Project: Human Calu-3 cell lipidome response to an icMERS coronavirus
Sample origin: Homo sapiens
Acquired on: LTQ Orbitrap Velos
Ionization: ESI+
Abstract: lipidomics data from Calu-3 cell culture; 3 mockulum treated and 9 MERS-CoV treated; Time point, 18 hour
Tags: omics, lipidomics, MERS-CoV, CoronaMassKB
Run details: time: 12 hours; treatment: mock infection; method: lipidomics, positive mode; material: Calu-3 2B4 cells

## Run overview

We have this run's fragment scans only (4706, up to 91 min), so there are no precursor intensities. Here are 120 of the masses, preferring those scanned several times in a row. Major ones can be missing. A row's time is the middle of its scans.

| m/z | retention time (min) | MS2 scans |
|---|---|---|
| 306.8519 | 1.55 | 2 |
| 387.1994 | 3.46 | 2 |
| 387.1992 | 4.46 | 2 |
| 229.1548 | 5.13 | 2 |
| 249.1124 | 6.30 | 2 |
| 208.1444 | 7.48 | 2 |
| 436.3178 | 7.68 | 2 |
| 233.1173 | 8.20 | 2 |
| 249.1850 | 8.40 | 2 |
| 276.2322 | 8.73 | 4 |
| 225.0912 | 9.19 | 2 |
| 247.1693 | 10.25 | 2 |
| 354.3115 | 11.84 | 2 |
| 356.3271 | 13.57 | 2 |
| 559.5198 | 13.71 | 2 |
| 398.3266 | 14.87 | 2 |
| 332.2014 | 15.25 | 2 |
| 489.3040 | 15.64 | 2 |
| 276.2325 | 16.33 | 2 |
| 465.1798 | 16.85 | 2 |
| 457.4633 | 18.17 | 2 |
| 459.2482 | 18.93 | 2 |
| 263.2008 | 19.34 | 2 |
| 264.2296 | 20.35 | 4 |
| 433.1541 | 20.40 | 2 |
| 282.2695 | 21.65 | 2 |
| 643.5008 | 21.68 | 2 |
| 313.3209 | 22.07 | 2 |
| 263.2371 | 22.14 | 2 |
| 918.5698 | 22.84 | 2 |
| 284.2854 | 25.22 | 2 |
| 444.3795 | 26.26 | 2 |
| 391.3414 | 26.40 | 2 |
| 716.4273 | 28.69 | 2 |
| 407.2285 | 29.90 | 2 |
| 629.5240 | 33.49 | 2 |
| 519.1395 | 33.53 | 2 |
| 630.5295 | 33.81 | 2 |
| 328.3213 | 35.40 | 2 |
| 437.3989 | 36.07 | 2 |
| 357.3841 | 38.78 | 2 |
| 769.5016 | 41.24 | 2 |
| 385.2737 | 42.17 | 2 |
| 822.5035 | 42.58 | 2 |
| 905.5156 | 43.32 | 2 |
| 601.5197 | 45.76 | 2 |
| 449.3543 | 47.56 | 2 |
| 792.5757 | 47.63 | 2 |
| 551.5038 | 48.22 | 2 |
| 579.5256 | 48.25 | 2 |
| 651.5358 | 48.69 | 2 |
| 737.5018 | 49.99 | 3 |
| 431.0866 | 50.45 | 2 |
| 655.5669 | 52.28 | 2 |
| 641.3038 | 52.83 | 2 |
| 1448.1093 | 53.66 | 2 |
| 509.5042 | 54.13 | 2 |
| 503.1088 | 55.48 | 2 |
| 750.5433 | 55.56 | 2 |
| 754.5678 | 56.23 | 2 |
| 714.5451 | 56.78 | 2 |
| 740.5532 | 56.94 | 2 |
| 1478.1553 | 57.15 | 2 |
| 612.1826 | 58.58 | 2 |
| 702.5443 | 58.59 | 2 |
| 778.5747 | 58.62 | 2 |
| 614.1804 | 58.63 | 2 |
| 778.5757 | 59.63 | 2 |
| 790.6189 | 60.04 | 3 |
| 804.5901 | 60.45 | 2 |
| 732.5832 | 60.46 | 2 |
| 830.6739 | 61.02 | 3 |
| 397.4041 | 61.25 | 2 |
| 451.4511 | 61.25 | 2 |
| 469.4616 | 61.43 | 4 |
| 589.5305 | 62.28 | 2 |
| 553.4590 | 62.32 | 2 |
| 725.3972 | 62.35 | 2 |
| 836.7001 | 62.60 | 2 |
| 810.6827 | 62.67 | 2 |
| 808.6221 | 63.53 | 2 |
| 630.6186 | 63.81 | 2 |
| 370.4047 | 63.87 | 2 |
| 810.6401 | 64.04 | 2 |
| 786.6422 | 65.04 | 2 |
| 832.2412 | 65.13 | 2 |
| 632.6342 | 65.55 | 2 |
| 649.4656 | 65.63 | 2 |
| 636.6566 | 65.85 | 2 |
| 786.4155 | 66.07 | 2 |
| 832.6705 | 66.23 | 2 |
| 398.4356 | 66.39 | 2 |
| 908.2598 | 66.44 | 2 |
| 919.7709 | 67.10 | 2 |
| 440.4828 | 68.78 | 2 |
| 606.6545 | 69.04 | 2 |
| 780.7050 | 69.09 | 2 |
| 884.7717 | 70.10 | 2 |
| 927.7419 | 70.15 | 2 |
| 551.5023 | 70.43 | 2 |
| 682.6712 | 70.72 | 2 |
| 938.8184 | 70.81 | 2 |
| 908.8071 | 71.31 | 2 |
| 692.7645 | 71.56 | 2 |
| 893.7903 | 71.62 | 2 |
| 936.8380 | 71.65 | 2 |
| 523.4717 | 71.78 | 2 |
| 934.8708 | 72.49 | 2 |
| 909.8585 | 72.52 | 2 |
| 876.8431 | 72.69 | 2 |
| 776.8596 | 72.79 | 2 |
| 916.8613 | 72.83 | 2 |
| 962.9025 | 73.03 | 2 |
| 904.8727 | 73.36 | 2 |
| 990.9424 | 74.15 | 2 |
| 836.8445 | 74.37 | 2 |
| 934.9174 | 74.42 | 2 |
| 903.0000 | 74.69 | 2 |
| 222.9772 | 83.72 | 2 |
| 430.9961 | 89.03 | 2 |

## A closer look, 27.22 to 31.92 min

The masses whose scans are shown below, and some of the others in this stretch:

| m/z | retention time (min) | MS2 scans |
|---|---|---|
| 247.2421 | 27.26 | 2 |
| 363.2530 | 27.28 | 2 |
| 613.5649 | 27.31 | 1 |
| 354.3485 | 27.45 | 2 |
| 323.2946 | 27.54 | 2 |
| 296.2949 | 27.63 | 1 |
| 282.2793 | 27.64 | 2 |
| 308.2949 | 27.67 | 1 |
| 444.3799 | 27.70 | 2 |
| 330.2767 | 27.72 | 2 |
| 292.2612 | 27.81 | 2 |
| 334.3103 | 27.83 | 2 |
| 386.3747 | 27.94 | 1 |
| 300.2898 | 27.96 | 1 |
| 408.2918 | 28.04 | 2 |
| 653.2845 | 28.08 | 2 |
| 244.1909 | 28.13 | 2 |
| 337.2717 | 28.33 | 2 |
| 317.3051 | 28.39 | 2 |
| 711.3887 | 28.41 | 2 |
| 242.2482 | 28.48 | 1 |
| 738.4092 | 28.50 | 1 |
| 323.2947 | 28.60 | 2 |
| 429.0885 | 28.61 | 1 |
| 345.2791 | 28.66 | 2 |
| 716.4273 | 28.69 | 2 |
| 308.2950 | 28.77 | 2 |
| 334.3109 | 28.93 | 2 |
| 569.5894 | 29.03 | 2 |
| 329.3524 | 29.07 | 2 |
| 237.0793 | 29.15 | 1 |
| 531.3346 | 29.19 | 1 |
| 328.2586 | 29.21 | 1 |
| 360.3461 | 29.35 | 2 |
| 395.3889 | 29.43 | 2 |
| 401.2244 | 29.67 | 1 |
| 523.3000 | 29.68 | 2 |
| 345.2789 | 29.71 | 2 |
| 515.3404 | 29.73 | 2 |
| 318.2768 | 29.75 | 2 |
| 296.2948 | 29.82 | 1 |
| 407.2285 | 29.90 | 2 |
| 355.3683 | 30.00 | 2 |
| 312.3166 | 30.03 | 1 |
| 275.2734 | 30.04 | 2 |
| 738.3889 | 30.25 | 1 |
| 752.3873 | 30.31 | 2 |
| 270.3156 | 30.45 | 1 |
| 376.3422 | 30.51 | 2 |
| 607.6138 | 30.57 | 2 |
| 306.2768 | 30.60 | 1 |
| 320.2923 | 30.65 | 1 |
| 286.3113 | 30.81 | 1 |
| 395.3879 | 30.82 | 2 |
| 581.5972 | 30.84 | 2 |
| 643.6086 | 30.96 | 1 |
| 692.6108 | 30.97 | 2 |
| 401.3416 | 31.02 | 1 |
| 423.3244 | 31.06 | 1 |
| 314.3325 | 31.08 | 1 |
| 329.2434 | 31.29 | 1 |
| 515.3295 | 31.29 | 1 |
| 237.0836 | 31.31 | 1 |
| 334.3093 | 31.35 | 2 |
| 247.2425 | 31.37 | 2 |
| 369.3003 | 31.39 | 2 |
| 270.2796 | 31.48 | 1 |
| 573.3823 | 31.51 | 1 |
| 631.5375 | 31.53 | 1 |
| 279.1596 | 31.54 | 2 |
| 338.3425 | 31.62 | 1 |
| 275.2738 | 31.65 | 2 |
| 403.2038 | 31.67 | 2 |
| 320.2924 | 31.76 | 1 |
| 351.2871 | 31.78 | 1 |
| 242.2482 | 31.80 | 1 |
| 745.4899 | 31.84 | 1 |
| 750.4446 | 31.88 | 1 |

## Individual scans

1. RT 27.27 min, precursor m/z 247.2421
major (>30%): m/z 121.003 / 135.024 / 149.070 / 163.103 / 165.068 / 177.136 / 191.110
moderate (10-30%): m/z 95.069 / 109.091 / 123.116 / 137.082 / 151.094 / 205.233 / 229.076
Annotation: Ion formula C18H31+; adduct and structure open. A better scan would help confirm this. Some main peaks are unassigned, so the spectrum may be mixed.

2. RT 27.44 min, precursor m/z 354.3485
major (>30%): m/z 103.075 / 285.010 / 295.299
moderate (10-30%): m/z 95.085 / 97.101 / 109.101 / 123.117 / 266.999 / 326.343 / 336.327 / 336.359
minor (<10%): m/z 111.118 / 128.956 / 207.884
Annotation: By mass alone: 123.117 C9H15+, 109.101 C8H13+, 103.075 C5H11O2+, 97.101 C7H13+, 95.085 C7H11+. No formula scored well. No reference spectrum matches.

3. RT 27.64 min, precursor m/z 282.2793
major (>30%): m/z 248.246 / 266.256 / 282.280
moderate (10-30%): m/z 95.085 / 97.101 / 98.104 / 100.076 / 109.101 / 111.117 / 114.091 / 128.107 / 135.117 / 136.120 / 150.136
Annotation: Ion formula C18H36NO+; adduct and structure open. Some main peaks are unassigned, so the spectrum may be mixed.

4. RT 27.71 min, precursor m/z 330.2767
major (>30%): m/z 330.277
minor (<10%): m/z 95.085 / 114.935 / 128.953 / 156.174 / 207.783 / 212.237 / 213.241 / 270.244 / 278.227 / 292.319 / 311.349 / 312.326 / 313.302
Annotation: Tentative composition C20H37NNaO+. Another ion of the same compound would help confirm this.

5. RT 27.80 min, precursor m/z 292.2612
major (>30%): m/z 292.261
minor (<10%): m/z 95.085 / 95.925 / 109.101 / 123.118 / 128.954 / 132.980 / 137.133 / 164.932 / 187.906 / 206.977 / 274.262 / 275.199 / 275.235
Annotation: Tentative composition C17H35NNaO+. Another ion of the same compound would help confirm this.

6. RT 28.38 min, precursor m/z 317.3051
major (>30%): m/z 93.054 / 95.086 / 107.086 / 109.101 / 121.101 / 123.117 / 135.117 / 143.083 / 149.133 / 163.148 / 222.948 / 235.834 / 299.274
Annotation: A weak lead: MG O-16:0, C19H40O3, [M+H]+. (p = 0.60).
Assigned peaks:
m/z 163.148 C12H19+
m/z 149.133 C11H17+
m/z 135.117 C10H15+
m/z 123.117 C9H15+
m/z 121.101 C9H13+
m/z 109.101 C8H13+
m/z 107.086 C8H11+
m/z 95.086 C7H11+
m/z 93.054 C3H9O3+

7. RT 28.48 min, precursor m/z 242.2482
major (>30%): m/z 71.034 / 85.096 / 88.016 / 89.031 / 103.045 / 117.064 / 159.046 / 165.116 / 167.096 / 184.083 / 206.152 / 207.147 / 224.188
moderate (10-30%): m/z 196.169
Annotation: Tentative composition C15H32NO+. A better scan would help confirm this. Some main peaks are unassigned, so the spectrum may be mixed.

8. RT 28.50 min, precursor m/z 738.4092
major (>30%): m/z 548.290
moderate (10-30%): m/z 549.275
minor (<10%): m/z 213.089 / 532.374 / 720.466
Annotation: Candidate ion formulas, none certain: C33H67NNaO11P2+, score 0.34. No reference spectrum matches.

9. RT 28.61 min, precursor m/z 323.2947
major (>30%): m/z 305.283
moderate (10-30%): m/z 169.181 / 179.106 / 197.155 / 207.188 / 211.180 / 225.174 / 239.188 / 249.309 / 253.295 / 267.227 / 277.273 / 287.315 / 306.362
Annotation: Ion C21H39O2+, likely [M+H]+ of C21H38O2; structure open. Some main peaks are unassigned, so the spectrum may be mixed.

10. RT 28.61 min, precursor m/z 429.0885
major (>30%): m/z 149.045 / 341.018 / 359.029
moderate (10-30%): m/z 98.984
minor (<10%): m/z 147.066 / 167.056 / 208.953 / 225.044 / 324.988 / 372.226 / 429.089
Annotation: Reads as siloxane background ion. (p = 0.95)

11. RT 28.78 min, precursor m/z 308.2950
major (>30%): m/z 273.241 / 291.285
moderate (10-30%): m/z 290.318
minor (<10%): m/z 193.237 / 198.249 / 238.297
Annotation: Ion formula C20H38NO+; adduct and structure open. A better scan would help confirm this. Some main peaks are unassigned, so the spectrum may be mixed.

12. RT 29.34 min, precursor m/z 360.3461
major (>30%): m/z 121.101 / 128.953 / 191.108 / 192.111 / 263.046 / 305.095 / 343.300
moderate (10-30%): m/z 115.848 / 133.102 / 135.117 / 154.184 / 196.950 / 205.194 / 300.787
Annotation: Tentative composition C21H46NO3+. A better scan would help confirm this.

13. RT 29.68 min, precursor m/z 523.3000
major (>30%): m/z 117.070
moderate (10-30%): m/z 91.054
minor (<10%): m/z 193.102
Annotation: By mass alone: 117.070 C9H9+, 91.054 C7H7+. No formula scored well. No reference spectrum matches.

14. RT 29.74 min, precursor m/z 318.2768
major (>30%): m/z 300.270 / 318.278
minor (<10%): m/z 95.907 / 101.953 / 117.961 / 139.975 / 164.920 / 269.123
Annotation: Ion formula C19H37NNaO+; adduct and structure open. Another ion of the same compound would help confirm this.

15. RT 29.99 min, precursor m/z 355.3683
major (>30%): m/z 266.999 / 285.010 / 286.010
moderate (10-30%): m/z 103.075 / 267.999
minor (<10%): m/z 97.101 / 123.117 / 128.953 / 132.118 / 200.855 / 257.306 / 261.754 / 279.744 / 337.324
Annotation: Reads as siloxane background ion. (p = 0.95)

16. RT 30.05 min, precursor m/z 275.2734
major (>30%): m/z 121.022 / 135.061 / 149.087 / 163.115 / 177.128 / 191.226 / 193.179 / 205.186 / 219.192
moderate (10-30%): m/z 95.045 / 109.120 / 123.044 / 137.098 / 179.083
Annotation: Ion formula C20H35+; adduct and structure open. A better scan would help confirm this. Some main peaks are unassigned, so the spectrum may be mixed.

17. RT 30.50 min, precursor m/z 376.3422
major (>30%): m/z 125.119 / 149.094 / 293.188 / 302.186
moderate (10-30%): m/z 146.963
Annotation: Tentative composition C21H46NO4+.

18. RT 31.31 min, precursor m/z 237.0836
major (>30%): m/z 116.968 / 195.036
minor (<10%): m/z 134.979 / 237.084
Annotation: Reads as inorganic or metal-containing ion. (p = 0.93)

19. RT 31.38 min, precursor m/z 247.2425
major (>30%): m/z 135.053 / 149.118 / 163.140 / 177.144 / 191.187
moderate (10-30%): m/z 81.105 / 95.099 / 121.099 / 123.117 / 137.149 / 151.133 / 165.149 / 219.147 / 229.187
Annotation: Ion formula C18H31+; adduct and structure open. A better scan would help confirm this. Some main peaks are unassigned, so the spectrum may be mixed.

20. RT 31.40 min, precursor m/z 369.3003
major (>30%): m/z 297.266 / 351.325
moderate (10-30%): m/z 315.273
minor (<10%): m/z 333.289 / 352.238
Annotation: Tentative composition C22H41O4+. Some main peaks are unassigned, so the spectrum may be mixed.

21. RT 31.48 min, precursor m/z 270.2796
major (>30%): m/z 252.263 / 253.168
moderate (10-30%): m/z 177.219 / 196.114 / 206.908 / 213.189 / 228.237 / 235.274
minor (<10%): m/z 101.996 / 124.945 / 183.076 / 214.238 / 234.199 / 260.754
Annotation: Tentative composition C17H36NO+. A better scan would help confirm this.

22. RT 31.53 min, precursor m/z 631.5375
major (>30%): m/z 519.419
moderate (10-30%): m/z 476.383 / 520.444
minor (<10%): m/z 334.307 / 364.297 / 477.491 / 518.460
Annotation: Reads as inorganic or metal-containing ion. A better scan would help confirm this. (p = 0.71)

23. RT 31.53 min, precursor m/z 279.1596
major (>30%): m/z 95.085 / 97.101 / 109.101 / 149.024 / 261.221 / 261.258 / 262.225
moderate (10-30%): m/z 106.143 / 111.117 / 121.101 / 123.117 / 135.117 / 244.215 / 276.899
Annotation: Ion C16H23O4+, likely [M+H]+ of C16H22O4; structure open. (p = 0.94).
Assigned peaks:
m/z 149.024 C8H5O3+ loss of C8H18O
m/z 135.117 C10H15+ loss of C6H8O4
m/z 123.117 C9H15+ loss of C7H8O4
m/z 121.101 C9H13+ loss of C7H10O4
m/z 111.117 C8H15+ loss of C8H8O4
m/z 109.101 C8H13+ loss of C8H10O4
m/z 97.101 C7H13+ loss of C9H10O4
m/z 95.085 C7H11+ loss of C9H12O4

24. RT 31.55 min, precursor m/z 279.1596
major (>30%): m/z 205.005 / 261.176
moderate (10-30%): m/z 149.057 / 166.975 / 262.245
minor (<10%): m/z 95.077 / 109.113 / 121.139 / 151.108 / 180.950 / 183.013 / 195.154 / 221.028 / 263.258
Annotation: Ion formula C16H23O4+; adduct and structure open. A better scan would help confirm this. Some main peaks are unassigned, so the spectrum may be mixed.

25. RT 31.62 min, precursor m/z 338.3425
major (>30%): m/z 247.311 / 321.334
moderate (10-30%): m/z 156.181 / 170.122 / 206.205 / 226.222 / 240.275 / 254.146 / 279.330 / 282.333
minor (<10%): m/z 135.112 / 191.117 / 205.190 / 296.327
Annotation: Tentative composition C22H44NO+. A better scan would help confirm this.

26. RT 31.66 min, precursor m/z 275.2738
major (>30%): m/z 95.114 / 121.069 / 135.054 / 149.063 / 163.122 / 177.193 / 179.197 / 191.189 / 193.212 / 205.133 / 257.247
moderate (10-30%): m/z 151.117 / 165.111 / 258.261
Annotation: Ion formula C20H35+; adduct and structure open. A better scan would help confirm this. Some main peaks are unassigned, so the spectrum may be mixed.

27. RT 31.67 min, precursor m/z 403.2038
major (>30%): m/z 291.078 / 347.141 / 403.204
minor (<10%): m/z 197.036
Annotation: Tentative composition C23H32O4P+. (p = 0.60).
Chance of each structure for C23H31O4P [M+H]+:
Cc1cc2c(c(C(C)(C)C)c1)OP(=O)(O)Oc1c(cc(C)cc1C(C)(C)C)C2 0.27
not listed 0.73
Assigned peaks:
m/z 403.204 precursor
m/z 347.141 C19H24O4P+ loss of C4H8
m/z 291.078 C15H16O4P+ loss of C8H16
m/z 197.036 C9H10O3P+

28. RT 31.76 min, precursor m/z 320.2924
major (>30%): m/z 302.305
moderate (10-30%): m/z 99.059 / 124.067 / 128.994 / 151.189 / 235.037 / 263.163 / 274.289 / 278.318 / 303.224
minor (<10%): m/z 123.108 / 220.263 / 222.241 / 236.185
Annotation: Tentative composition C19H39NNaO+. Another ion of the same compound would help confirm this. Some main peaks are unassigned, so the spectrum may be mixed.

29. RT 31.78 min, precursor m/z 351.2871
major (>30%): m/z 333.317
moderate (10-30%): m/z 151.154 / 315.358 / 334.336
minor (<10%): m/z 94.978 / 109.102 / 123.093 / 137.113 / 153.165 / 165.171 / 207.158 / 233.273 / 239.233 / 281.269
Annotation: Tentative composition C20H40NaO3+. Another ion of the same compound would help confirm this. Some main peaks are unassigned, so the spectrum may be mixed.

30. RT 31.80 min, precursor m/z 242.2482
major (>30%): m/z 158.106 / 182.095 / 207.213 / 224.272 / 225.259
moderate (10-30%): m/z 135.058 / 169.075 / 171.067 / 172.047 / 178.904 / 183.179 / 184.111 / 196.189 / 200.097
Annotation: Tentative composition C15H32NO+. A better scan would help confirm this. Some main peaks are unassigned, so the spectrum may be mixed.

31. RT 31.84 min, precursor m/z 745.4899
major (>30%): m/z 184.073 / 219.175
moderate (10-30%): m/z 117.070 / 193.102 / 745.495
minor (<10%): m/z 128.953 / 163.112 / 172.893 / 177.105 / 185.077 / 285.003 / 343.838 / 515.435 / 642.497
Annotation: By mass alone: 163.112 C11H15O+, 117.070 C9H9+. Candidate ion formulas, none certain: C35H75N2O10P2+, score 0.14. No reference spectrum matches.

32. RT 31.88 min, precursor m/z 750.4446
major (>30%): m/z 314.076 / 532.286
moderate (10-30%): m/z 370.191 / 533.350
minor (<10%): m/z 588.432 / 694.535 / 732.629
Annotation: Tentative composition C44H61N3NaO6+. A better scan would help confirm this.

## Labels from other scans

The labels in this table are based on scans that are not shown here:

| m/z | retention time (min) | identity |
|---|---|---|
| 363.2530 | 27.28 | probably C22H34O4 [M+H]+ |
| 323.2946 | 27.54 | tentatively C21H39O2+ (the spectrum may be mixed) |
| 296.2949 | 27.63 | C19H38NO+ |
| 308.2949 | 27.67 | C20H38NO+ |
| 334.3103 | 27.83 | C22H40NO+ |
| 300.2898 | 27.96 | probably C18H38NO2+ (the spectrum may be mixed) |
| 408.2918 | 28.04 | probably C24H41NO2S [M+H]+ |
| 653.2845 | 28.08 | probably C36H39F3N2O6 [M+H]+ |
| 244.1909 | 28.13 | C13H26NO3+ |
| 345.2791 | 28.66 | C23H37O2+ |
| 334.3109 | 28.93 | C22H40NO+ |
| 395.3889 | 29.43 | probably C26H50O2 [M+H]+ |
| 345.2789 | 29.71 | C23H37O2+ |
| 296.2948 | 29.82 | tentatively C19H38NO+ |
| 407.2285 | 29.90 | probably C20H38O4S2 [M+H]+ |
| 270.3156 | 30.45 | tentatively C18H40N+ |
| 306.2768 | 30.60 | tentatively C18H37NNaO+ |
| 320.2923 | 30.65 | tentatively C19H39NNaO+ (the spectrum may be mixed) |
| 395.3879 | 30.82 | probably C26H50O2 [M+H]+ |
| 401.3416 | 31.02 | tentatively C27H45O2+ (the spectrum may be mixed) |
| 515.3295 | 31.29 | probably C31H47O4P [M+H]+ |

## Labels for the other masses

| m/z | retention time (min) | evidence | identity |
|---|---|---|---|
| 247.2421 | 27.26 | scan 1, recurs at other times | probably C18H31+ (the spectrum may be mixed) (perhaps background, or a peak's tail) |
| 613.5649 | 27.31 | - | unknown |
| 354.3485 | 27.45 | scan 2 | unknown |
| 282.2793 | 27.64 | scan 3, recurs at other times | probably C18H36NO+ (the spectrum may be mixed) (perhaps background, or a peak's tail) |
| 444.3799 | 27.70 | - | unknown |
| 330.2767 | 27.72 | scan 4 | tentatively C20H37NNaO+ |
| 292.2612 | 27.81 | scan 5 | tentatively C17H35NNaO+ |
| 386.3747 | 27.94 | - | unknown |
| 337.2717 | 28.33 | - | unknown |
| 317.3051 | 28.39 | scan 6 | tentatively MG O-16:0, C19H40O3 [M+H]+ |
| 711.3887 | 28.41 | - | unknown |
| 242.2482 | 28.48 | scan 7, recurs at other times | tentatively C15H32NO+ (the spectrum may be mixed) (perhaps background, or a peak's tail) |
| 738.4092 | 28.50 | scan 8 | unknown |
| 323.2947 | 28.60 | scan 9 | probably C21H38O2 [M+H]+ (the spectrum may be mixed) |
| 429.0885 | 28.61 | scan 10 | probably a siloxane background ion |
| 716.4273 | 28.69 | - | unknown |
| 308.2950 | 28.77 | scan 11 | probably C20H38NO+ (the spectrum may be mixed) |
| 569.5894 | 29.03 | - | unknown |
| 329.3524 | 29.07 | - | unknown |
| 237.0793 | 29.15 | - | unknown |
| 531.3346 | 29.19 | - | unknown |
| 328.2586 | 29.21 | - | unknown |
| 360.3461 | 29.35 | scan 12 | tentatively C21H46NO3+ |
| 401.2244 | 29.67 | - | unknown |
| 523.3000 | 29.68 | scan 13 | unknown |
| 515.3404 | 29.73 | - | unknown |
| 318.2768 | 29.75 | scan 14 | probably C19H37NNaO+ |
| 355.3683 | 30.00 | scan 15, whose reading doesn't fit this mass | unknown |
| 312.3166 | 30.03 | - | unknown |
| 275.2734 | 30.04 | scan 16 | probably C20H35+ (the spectrum may be mixed) |
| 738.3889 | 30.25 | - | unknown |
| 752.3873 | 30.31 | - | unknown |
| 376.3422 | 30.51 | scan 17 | tentatively C21H46NO4+ |
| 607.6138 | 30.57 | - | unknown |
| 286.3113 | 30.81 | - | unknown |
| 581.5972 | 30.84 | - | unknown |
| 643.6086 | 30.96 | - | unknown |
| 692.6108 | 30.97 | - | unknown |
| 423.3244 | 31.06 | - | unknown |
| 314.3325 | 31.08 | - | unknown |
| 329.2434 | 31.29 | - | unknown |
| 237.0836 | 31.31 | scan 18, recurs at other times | probably an inorganic or metal-containing ion (perhaps background, or a peak's tail) |
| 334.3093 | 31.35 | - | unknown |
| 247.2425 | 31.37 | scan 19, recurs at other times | probably C18H31+ (the spectrum may be mixed) (perhaps background, or a peak's tail) |
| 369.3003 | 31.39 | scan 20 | tentatively C22H41O4+ (the spectrum may be mixed) |
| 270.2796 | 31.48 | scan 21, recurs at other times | tentatively C17H36NO+ (perhaps background, or a peak's tail) |
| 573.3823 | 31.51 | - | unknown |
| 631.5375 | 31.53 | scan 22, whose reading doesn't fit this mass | unknown |
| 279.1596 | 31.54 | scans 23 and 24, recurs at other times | probably C16H22O4 [M+H]+ (perhaps background, or a peak's tail) |
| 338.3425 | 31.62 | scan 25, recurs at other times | tentatively C22H44NO+ (perhaps background, or a peak's tail) |
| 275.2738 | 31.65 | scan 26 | probably C20H35+ (the spectrum may be mixed) |
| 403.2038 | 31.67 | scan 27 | tentatively C23H32O4P+ |
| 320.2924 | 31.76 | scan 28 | tentatively C19H39NNaO+ (the spectrum may be mixed) |
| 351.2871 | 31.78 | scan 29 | tentatively C20H40NaO3+ (the spectrum may be mixed) |
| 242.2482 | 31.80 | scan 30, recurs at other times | tentatively C15H32NO+ (the spectrum may be mixed) (perhaps background, or a peak's tail) |
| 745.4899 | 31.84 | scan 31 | unknown |
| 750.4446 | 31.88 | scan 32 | tentatively C44H61N3NaO6+ |